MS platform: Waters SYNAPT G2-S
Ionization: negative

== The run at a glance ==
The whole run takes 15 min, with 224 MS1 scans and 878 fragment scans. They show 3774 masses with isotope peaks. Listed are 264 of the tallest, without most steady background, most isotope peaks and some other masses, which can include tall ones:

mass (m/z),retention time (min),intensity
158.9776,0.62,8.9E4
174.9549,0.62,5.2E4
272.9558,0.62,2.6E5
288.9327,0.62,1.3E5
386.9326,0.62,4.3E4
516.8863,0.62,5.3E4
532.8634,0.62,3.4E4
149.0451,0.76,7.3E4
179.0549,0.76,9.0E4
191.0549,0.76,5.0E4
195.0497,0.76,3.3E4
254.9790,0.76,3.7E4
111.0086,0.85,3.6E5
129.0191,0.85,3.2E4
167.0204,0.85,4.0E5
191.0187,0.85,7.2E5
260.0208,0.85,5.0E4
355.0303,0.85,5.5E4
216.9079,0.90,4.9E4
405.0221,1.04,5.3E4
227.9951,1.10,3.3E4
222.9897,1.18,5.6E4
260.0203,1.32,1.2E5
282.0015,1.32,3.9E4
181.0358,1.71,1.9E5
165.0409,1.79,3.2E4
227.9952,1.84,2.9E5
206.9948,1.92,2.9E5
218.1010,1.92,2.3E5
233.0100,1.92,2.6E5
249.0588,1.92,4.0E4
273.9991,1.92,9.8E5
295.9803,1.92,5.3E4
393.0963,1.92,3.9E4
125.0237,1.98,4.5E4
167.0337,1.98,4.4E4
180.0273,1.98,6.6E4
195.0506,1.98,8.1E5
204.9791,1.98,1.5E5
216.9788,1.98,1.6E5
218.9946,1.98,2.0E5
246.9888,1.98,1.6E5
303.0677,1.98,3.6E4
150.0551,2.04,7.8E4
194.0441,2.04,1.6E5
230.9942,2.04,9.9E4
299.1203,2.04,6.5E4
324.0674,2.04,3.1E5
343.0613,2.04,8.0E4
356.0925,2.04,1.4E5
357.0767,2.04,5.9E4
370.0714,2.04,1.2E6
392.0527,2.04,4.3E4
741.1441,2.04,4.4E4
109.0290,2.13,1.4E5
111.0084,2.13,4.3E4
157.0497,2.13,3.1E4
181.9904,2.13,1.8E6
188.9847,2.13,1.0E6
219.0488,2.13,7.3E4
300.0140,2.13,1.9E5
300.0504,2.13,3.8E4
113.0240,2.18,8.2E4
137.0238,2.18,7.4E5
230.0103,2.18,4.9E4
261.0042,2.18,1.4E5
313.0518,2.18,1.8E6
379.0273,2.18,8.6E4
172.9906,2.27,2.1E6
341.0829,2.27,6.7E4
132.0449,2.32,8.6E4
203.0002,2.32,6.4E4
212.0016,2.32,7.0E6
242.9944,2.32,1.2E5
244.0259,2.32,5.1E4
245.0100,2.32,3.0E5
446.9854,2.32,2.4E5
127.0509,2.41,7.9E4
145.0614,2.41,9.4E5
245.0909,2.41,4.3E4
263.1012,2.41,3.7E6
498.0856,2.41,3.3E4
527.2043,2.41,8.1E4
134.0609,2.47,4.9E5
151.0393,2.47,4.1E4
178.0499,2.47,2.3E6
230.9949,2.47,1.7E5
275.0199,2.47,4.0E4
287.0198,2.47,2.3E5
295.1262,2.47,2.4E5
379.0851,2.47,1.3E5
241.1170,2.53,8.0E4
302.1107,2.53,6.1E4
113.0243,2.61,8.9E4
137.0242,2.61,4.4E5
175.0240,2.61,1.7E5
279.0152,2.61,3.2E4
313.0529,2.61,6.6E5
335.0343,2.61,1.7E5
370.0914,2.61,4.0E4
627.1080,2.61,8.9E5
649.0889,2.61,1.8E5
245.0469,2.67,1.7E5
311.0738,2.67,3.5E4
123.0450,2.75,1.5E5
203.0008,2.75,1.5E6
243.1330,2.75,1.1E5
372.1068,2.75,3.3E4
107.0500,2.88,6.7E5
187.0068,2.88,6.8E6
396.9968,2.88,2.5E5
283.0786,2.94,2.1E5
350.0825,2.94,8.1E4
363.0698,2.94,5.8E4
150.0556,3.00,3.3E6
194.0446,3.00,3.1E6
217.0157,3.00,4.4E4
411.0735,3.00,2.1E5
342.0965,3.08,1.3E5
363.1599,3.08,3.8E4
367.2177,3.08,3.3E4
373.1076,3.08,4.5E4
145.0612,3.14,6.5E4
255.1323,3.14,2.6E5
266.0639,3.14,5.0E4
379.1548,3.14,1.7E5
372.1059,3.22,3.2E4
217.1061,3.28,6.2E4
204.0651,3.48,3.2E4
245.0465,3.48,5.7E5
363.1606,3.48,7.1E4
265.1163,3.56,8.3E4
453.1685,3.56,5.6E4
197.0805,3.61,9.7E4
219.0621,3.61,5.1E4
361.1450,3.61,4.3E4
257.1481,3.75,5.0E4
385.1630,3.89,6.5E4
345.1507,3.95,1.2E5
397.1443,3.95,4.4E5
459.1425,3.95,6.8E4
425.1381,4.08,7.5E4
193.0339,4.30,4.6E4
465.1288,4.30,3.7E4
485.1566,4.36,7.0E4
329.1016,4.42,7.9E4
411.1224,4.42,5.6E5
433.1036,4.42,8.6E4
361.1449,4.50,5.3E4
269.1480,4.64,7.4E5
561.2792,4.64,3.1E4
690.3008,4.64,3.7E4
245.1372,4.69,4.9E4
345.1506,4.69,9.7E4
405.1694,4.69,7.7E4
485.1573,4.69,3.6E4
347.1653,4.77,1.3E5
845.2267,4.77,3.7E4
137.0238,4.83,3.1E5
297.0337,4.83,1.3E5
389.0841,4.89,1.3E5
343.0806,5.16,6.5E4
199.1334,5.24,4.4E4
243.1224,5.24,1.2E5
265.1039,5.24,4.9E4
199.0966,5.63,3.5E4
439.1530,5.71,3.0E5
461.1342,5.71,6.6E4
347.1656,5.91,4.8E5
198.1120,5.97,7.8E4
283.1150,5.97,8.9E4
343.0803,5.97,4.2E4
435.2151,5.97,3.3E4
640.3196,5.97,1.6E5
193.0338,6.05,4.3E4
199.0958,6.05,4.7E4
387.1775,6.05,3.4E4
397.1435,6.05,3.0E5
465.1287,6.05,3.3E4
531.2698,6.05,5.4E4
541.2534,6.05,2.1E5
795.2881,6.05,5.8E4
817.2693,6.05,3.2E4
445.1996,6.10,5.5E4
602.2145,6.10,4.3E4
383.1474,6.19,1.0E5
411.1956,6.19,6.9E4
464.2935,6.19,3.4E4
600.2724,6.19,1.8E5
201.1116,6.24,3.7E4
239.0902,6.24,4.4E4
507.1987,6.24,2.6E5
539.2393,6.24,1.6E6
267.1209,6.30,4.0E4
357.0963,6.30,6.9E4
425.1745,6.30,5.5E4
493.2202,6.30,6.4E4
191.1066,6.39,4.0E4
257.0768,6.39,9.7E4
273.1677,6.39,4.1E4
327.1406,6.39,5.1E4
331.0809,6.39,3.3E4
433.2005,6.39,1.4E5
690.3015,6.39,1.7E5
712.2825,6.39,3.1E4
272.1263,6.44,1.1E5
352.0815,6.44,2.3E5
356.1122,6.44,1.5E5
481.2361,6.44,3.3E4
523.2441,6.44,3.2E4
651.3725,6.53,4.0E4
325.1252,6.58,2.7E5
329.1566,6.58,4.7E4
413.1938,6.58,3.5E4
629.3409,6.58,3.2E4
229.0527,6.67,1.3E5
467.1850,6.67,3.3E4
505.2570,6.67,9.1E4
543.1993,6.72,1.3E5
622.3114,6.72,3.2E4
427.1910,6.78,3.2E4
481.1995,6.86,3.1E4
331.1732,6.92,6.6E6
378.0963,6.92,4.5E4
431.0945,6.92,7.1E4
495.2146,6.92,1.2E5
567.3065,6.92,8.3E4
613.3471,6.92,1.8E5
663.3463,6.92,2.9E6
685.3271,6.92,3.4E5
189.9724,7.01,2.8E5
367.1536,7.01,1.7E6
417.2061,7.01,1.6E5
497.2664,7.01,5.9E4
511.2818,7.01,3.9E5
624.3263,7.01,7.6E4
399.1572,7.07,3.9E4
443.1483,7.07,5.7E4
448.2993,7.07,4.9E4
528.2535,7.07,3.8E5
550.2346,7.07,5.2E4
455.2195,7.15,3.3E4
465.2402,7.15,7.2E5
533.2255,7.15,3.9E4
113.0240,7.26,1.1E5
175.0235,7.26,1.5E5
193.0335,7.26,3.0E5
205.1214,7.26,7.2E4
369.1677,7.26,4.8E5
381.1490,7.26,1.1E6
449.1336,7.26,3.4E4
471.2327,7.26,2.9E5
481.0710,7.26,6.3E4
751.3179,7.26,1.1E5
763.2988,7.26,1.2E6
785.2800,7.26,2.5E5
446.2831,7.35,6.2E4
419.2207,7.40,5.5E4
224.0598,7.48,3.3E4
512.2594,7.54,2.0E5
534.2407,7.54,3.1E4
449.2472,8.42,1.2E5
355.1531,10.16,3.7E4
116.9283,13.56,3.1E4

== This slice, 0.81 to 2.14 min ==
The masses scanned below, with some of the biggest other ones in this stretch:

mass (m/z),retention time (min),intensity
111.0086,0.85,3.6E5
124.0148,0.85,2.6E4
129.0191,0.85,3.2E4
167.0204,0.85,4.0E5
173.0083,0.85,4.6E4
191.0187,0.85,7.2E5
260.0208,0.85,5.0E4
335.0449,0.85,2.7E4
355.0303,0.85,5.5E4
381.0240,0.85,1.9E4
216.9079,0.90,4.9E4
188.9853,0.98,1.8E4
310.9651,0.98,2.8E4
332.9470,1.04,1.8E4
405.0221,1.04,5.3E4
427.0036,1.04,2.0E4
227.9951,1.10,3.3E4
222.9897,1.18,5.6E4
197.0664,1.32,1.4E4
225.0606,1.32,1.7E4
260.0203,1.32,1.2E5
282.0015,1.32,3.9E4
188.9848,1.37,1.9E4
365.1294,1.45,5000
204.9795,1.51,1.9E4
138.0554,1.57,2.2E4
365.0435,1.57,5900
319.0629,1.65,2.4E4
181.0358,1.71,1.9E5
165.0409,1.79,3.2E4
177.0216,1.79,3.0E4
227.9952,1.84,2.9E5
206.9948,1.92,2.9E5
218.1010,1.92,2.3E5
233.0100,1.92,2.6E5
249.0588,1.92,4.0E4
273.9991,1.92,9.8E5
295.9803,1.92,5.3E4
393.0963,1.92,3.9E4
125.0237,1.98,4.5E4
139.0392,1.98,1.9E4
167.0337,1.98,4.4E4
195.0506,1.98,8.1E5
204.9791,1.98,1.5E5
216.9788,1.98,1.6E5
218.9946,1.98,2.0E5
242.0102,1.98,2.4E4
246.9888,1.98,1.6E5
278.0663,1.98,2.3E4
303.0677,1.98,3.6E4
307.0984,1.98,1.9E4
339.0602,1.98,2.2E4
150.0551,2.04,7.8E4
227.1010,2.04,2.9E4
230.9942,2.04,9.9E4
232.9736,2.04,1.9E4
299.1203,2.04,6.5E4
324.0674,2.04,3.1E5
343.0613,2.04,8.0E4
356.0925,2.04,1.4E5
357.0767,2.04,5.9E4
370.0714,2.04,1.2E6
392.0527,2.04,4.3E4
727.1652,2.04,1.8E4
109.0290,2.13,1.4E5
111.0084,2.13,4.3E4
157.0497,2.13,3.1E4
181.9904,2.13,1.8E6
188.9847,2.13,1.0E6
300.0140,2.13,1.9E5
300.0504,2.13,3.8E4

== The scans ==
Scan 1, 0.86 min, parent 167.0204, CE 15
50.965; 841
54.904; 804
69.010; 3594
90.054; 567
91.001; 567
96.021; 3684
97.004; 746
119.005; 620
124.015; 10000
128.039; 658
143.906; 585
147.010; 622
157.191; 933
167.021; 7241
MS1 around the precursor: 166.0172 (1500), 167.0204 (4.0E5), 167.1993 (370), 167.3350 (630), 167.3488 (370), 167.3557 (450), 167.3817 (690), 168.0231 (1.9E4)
Tentatively Uric acid, O=c1[nH]c(=O)c2[nH]c(O)nc2[nH]1 (C5H4N4O3, [M-H]-).
Assigned peaks:
  167.021 C5H3N4O3- precursor
  124.015 C4H2N3O2- loss of HNCO
  97.004 C3HN2O2- loss of C2H2N2O
  96.021 C3H2N3O- loss of C2HNO2
  69.010 C2HN2O- loss of C3H2N2O2
Structure candidates for C5H4N4O3 [M-H]-, most likely first:
  Uric acid, O=c1[nH]c(=O)c2[nH]c(O)nc2[nH]1, p=61%
  2,4-dihydro-1H-pyrazolo[4,3-d]pyrimidine-3,5,7-trione, O=c1[nH]c(=O)c2[nH][nH]c(=O)c2[nH]1, p=10%
  other, p=29%

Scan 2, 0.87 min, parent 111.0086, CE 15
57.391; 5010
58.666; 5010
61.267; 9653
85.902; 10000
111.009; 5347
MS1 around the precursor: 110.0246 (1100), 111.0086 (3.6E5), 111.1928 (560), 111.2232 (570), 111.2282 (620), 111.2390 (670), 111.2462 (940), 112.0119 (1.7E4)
Ion formula C5H3O3-; adduct and structure open. May be an in-source fragment. Some main peaks are unassigned, so the spectrum may be mixed.

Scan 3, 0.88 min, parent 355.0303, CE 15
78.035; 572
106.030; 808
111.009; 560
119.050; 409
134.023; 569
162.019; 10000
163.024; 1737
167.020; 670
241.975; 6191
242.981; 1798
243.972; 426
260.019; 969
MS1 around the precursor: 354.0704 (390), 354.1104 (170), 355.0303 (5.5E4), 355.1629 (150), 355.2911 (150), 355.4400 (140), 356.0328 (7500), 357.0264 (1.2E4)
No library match. No confident formula.

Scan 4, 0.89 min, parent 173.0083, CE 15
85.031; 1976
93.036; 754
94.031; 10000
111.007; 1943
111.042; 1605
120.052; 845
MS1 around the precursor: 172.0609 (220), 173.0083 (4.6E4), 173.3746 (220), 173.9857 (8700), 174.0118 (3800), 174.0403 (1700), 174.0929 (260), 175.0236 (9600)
Ion formula C6H5O6-; adduct and structure open. Some main peaks are unassigned, so the spectrum may be mixed.

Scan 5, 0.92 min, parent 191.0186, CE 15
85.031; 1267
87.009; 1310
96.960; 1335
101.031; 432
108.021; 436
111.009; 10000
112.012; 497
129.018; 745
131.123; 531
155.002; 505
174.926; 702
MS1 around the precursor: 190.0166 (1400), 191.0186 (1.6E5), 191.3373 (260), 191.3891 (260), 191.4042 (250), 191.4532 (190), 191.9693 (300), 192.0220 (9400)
Tentatively Citric acid, O=C(O)CC(O)(CC(=O)O)C(=O)O (C6H8O7, [M-H]-).
Assigned peaks:
  129.018 C5H5O4- loss of CH2O3
  111.009 C5H3O3- loss of CH4O4
  87.009 C3H3O3- loss of C3H4O4
  85.031 C4H5O2- loss of C2H2O5
Structure candidates for C6H8O7 [M-H]-, most likely first:
  Citric acid, O=C(O)CC(O)(CC(=O)O)C(=O)O, p=57%
  2-(dioxiran-3-ylmethyl)-2-hydroxybutanedioic acid, O=C(O)CC(O)(CC1OO1)C(=O)O, p=5%
  2-(1-hydroperoxyethenyl)-2-hydroxybutanedioic acid, C=C(OO)C(O)(CC(=O)O)C(=O)O, p=3%
  other, p=35%

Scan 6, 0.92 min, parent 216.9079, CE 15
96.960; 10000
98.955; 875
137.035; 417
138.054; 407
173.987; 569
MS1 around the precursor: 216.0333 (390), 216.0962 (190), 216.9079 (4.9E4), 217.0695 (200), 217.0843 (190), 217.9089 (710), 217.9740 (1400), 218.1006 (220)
Likely inorganic or metal-containing ion. This scan alone may not settle the call.

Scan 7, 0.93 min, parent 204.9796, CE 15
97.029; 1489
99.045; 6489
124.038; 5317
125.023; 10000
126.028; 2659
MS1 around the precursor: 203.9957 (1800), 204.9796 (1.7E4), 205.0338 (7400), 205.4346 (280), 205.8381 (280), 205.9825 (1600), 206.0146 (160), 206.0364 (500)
Best ion formula, uncertain: C6H5O6S-. This scan alone may not settle the call. Some main peaks are unassigned, so the spectrum may be mixed.

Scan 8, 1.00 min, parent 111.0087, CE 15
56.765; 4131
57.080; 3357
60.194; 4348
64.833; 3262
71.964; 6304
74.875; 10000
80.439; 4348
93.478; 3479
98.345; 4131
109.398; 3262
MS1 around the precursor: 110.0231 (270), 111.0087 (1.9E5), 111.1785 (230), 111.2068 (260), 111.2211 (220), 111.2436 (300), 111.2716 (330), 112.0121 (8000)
Elutes with scan 5, which has this ion among its fragments, so it may be a piece formed before the scan. From this scan alone: Ion formula C5H3O3-; adduct and structure open. Some main peaks are unassigned, so the spectrum may be mixed.

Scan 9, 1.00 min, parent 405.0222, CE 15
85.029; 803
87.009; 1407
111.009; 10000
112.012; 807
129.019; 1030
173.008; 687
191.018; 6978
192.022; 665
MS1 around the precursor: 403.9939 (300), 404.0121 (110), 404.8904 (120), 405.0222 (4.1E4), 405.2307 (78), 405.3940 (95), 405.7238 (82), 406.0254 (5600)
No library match. No confident formula.

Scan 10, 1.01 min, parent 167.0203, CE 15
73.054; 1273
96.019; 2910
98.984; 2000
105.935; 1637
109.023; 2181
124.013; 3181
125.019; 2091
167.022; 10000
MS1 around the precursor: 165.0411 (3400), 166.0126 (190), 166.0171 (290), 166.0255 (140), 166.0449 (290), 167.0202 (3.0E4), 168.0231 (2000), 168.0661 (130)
Ion formula C5H3N4O3-; adduct and structure open.

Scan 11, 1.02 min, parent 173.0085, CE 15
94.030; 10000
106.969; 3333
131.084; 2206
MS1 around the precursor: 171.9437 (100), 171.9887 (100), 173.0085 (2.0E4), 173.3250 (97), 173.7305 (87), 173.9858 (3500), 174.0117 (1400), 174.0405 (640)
Ion formula C6H5O6-; adduct and structure open. This scan alone may not settle the call. Some main peaks are unassigned, so the spectrum may be mixed.

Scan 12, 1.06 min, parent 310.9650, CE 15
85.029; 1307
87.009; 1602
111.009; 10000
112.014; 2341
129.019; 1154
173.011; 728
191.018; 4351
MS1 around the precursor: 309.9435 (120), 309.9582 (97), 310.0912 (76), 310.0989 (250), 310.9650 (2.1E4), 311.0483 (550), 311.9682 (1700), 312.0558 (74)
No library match. Ranked ion formulas (unconfirmed): C7H7N2O8S2- 0.38.

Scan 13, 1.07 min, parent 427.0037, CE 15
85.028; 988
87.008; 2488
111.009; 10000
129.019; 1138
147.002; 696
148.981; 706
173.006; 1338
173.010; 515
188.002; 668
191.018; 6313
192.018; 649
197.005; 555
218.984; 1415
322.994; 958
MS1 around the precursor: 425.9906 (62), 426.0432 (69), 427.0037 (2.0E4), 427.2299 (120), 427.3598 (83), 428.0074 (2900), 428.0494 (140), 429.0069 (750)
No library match. No confident formula.

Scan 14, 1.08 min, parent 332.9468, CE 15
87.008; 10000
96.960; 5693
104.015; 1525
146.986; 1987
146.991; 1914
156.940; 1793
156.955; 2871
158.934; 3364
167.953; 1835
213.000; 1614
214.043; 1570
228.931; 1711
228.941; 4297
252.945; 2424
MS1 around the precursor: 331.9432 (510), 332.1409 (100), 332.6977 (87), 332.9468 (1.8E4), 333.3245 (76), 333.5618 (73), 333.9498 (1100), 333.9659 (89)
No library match. No confident formula.

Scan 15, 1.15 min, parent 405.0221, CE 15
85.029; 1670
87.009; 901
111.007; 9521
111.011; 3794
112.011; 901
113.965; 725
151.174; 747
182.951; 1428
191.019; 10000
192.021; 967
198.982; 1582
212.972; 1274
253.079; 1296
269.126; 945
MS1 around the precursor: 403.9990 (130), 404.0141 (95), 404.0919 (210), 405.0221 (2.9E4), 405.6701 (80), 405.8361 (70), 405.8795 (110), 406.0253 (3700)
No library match. No confident formula.

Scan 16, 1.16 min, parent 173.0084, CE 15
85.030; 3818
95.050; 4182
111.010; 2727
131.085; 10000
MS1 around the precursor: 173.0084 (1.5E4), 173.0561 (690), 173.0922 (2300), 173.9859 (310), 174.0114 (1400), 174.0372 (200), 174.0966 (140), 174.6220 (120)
Best ion formula, uncertain: C6H5O6-. Some main peaks are unassigned, so the spectrum may be mixed.

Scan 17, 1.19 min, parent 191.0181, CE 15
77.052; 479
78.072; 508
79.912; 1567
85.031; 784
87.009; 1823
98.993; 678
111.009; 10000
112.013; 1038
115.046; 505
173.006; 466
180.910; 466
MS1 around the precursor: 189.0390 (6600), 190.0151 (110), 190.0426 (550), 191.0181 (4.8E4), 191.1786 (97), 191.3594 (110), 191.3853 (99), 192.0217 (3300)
Tentatively Citric acid, O=C(O)CC(O)(CC(=O)O)C(=O)O or a related isomer (C6H8O7, [M-H]-).
Assigned peaks:
  111.009 C5H3O3- loss of CH4O4
  87.009 C3H3O3- loss of C3H4O4
Structure candidates for C6H8O7 [M-H]-, most likely first:
  Citric acid, O=C(O)CC(O)(CC(=O)O)C(=O)O, p=43%
  other, p=57%

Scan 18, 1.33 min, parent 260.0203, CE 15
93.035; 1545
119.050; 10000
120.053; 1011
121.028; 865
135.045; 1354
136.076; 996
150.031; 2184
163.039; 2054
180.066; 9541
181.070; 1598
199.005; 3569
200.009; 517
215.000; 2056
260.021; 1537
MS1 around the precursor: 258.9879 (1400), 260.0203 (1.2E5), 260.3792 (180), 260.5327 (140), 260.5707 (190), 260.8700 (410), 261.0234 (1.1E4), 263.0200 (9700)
Ion formula C9H10NO6S-; adduct and structure open.
Assigned peaks:
  180.066 C9H10NO3- loss of SO3
  163.039 C9H7O3- loss of H3NO3S
  136.076 C8H10NO- loss of CO5S
  135.045 C8H7O2- loss of CH3NO4S
  121.028 C7H5O2- loss of C2H5NO4S
  119.050 C8H7O- loss of CH3NO5S
  93.035 C6H5O- loss of C3H5NO5S

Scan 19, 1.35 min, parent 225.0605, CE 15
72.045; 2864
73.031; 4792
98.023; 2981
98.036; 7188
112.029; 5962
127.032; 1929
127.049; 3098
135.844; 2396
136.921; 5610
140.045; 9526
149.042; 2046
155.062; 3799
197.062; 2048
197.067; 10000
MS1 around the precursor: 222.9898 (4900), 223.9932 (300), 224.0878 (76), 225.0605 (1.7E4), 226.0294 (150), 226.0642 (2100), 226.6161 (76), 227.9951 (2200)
The ion at 112.029 would be the monomer if this is a proton-bound dimer. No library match. No confident formula. Losses from the precursor: CO to 197.067.

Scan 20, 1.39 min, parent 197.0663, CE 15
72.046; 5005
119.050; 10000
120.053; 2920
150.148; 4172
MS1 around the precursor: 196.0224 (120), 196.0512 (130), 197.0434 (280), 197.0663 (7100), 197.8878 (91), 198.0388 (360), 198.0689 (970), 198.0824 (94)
Best ion formula, uncertain: C7H9N4O3-. May be an in-source fragment.
Assigned peaks:
  72.046 C3H6NO- loss of C4H3N3O2

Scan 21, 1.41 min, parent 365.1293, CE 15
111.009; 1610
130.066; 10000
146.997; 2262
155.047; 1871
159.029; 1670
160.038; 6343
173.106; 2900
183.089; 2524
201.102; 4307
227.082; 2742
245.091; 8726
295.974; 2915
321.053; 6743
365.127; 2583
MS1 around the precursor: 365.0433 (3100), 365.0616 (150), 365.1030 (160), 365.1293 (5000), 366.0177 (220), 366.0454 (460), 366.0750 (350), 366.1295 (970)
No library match. No confident formula.

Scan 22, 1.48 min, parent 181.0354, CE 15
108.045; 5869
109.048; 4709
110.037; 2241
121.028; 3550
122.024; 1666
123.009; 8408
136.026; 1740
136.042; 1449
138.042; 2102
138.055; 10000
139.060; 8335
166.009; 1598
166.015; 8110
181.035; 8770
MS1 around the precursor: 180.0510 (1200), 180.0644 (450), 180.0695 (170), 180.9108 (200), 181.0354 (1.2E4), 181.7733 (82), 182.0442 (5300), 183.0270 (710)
Ion formula C6H5N4O3-; adduct and structure open. This scan alone may not settle the call.

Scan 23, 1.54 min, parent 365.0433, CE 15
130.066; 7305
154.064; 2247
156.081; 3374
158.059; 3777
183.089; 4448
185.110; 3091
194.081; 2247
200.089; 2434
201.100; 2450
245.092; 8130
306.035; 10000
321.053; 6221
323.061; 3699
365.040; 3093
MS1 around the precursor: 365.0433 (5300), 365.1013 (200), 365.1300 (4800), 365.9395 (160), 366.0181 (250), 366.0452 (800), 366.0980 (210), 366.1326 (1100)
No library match. No confident formula. Losses from the precursor: CO2 to 321.053. The spectrum may be mixed.

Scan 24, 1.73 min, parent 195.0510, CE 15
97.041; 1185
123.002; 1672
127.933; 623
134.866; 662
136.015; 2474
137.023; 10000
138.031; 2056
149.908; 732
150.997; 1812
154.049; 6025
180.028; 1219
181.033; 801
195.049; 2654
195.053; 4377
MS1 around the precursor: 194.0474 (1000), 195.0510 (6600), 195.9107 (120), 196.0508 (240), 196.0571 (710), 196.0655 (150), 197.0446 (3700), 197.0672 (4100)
Ion C7H7N4O3-, likely [M-H]- of C7H8N4O3; structure open.
Assigned peaks:
  195.053 C7H7N4O3- precursor
  138.031 C5H4N3O2- loss of C2H3NO
  97.041 C4H5N2O- loss of C3H2N2O2
Structure candidates for C7H8N4O3 [M-H]-, most likely first:
  1,7-dimethyluric acid, Cn1c(=O)[nH]c2[nH]c(=O)n(C)c2c1=O, p=24%
  1,3-dimethyluric acid, Cn1c(=O)c2[nH]c(=O)[nH]c2n(C)c1=O, p=13%
  6,8-dihydroxy-3,7-dimethylpurin-2-one, Cn1c(=O)[nH]c(=O)c2c1[nH]c(=O)n2C, p=8%
  1,9-dimethyluric acid, Cn1c(=O)[nH]c2c([nH]c(=O)n2C)c1=O, p=7%
  Cn1c(=O)n(C)c2c(=O)[nH]c(=O)[nH]c21, p=5%
  other, p=43%

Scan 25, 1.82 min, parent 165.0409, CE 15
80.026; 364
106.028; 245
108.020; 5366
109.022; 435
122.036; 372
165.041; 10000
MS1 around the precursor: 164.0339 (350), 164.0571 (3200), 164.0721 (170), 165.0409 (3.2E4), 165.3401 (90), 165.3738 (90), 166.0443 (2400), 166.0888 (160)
Level 2: 1-Methylxanthine | C6H6N4O2 | [M-H]- | Cn1c(=O)[nH]c2nc[nH]c2c1=O.
Assigned peaks:
  165.041 C6H5N4O2- precursor
  108.020 C4H2N3O- loss of C2H3NO
  80.026 C3H2N3- loss of C3H3NO2

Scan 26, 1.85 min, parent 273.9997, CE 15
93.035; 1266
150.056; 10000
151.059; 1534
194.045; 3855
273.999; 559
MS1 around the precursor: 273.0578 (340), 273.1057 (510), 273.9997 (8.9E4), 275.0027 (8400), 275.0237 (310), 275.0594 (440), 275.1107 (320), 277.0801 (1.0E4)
Ion formula C9H8NO7S-; adduct and structure open.
Assigned peaks:
  194.045 C9H8NO4- loss of SO3
  150.056 C8H8NO2- loss of CO5S
  93.035 C6H5O- loss of C3H3NO6S

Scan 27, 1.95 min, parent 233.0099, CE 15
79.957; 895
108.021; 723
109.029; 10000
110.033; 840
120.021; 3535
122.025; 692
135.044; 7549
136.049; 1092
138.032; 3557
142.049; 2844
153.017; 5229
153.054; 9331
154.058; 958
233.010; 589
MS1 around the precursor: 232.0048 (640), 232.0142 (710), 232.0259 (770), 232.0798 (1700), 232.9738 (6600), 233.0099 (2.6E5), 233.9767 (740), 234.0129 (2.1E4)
Ion C8H9O6S-, likely [M-H]- of C8H10O6S; structure open.
Assigned peaks:
  153.054 C8H9O3- loss of SO3
  135.044 C8H7O2- loss of H2O4S
  109.029 C6H5O2- loss of C2H4O4S
Structure candidates for C8H10O6S [M-H]-, most likely first:
  vanillyl alcohol 4-sulfate, COc1cc(CO)ccc1OS(=O)(=O)O, p=47%
  other, p=53%

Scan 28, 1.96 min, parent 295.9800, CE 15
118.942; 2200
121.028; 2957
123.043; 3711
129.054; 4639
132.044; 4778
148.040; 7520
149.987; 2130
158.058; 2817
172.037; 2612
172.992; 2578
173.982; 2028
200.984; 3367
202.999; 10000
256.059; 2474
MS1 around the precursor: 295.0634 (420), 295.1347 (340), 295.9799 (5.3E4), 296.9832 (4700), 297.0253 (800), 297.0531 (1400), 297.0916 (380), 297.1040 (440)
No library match. No confident formula.

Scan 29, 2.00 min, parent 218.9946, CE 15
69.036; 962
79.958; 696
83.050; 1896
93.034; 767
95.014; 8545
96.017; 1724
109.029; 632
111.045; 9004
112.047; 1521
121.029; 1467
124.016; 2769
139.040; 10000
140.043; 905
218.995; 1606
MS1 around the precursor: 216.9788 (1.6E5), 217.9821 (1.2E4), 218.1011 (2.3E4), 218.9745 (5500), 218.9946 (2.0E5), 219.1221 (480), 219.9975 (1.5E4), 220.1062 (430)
Ion C7H7O6S-, likely [M-H]- of C7H8O6S; structure open. Likely class: Organic sulfuric acids and derivatives. This scan alone may not settle the call.
Assigned peaks:
  218.995 C7H7O6S- precursor
  139.040 C7H7O3- loss of SO3
  121.029 C7H5O2- loss of H2O4S
  111.045 C6H7O2- loss of CO4S
  109.029 C6H5O2- loss of CH2O4S
  95.014 C5H3O2- loss of C2H4O4S
  93.034 C6H5O- loss of CH2O5S
  83.050 C5H7O- loss of C2O5S
  69.036 C4H5O- loss of C3H2O5S
Structure candidates for C7H8O6S [M-H]-, most likely first:
  Methylpyrogallol sulfate 1, COc1cccc(O)c1OS(=O)(=O)O, p=8%
  Methylpyrogallol sulfate 2, COc1cccc(OS(=O)(=O)O)c1O, p=6%
  2-methylpyrogallol sulfate, COc1c(O)cccc1OS(=O)(=O)O, p=3%
  other, p=83%

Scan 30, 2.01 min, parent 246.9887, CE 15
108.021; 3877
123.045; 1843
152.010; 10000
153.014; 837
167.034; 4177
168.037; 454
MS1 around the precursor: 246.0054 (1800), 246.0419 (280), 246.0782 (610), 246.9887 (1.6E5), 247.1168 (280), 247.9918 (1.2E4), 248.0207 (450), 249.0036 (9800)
Likely metal adduct ion.

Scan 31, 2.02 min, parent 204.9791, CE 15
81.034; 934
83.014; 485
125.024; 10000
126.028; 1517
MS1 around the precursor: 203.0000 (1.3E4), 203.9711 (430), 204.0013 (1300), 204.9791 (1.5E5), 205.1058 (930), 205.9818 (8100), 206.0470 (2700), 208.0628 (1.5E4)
Ion C6H5O6S-, likely [M-H]- of C6H6O6S; structure open. This scan alone may not settle the call.
Assigned peaks:
  125.024 C6H5O3- loss of SO3
  83.014 C4H3O2- loss of C2H2O4S
  81.034 C5H5O- loss of CO5S
Structure candidates for C6H6O6S [M-H]-, most likely first:
  Pyrogallol-2-O-sulfate, O=S(=O)(O)Oc1c(O)cccc1O, p=6%
  4-hydroxycatechol sulfate, O=S(=O)(O)Oc1cc(O)ccc1O, p=6%
  Pyrogallol-1-O-sulphate, O=S(=O)(O)Oc1cccc(O)c1O, p=4%
  (3,4-dihydroxyphenyl) hydrogen sulfate, O=S(=O)(O)Oc1ccc(O)c(O)c1 (in silico), p=3%
  other, p=81%

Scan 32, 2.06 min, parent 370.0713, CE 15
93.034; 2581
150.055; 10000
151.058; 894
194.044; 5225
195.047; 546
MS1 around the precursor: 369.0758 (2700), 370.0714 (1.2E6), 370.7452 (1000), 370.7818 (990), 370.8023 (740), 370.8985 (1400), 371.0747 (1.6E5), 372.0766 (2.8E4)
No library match. Ranked ion formulas (unconfirmed): C14H16N3O7S- 0.83. Assuming C14H16N3O7S-: fragments: 150.055 C8H8NO2-, 93.034 C6H5O-.

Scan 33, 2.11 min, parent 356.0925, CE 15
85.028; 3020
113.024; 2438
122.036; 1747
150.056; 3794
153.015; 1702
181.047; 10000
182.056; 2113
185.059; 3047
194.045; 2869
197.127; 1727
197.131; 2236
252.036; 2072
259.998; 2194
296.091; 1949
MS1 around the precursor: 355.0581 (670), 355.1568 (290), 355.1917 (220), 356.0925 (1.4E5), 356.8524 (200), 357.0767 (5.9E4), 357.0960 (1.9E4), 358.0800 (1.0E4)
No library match. Ranked ion formulas (unconfirmed): C14H18N3O6S- 0.72. The first would be C14H19N3O6S as [M-H]-. Assuming C14H18N3O6S-: assigned ions: 259.998 C7H6N3O6S-, 252.036 C11H10NO4S-, 194.045 C9H8NO4-, 185.059 C4H13N2O4S-, 182.056 C7H8N3O3-, 181.047 C4H9N2O6-, 153.015 C2H5N2O6-, 150.056 C8H8NO2-, 122.036 C5H4N3O-, 113.024 C5H5O3-. Losses from the precursor: C8H13NO5 to 153.015.

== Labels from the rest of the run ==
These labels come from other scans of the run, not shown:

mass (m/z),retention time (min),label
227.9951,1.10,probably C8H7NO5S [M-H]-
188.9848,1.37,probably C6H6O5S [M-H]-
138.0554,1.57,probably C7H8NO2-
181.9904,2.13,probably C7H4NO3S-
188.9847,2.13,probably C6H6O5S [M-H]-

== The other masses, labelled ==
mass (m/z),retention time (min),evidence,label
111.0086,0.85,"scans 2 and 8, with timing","C5H3O3-, probably an in-source fragment of the molecule that gives 191.0187 (tentatively Citric acid)"
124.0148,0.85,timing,probably an in-source fragment of the molecule that gives 167.0204 (tentatively Uric acid)
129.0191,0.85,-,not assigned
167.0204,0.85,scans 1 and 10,"tentatively Uric acid, C5H4N4O3 [M-H]-"
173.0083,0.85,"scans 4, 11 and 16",probably C6H5O6- (the spectrum may be mixed)
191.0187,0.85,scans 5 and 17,"tentatively Citric acid, C6H8O7 [M-H]-"
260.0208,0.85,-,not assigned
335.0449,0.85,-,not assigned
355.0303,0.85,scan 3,not assigned
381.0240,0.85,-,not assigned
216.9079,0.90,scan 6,probably an inorganic or metal-containing ion
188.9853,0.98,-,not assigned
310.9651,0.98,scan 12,not assigned
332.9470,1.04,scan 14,not assigned
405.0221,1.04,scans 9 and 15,not assigned
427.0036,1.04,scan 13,not assigned
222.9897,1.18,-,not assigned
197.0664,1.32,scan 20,tentatively C7H9N4O3-
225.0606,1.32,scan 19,not assigned
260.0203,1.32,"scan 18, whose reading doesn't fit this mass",not assigned
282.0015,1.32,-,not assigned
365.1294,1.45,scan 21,not assigned
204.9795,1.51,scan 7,tentatively C6H5O6S- (the spectrum may be mixed)
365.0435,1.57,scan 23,not assigned
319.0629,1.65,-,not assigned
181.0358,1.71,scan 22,probably C6H5N4O3-
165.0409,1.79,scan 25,"putatively 1-Methylxanthine, C6H6N4O2 [M-H]-"
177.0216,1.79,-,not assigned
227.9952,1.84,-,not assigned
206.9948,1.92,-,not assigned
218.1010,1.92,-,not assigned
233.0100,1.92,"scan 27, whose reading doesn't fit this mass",not assigned
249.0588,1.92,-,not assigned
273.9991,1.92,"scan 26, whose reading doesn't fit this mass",not assigned
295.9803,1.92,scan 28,not assigned
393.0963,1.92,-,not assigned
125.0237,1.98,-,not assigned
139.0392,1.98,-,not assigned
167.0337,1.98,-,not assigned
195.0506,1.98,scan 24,probably C7H8N4O3 [M-H]-
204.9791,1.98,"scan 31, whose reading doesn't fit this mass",not assigned
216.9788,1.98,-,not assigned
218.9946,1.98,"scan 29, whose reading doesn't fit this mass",not assigned
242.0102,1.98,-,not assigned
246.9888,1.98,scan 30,probably a metal adduct ion
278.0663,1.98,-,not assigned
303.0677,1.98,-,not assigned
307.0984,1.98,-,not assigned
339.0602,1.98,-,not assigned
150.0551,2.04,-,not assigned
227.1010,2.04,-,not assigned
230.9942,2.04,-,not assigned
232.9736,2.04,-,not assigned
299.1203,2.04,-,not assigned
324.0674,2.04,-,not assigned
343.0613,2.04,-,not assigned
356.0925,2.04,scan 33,not assigned
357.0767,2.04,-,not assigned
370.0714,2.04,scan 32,not assigned
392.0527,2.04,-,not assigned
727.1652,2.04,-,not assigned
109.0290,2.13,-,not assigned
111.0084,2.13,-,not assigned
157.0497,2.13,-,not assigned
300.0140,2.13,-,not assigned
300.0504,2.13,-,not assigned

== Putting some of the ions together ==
- At 0.85 min, 2 masses probably come from one molecule, tentatively Citric acid (C6H8O7): 191.0187 [M-H]- and 111.0086 fragment.
- At 0.85 min, 2 masses probably come from one molecule, tentatively Uric acid (C5H4N4O3): 167.0204 [M-H]- and 124.0148 fragment.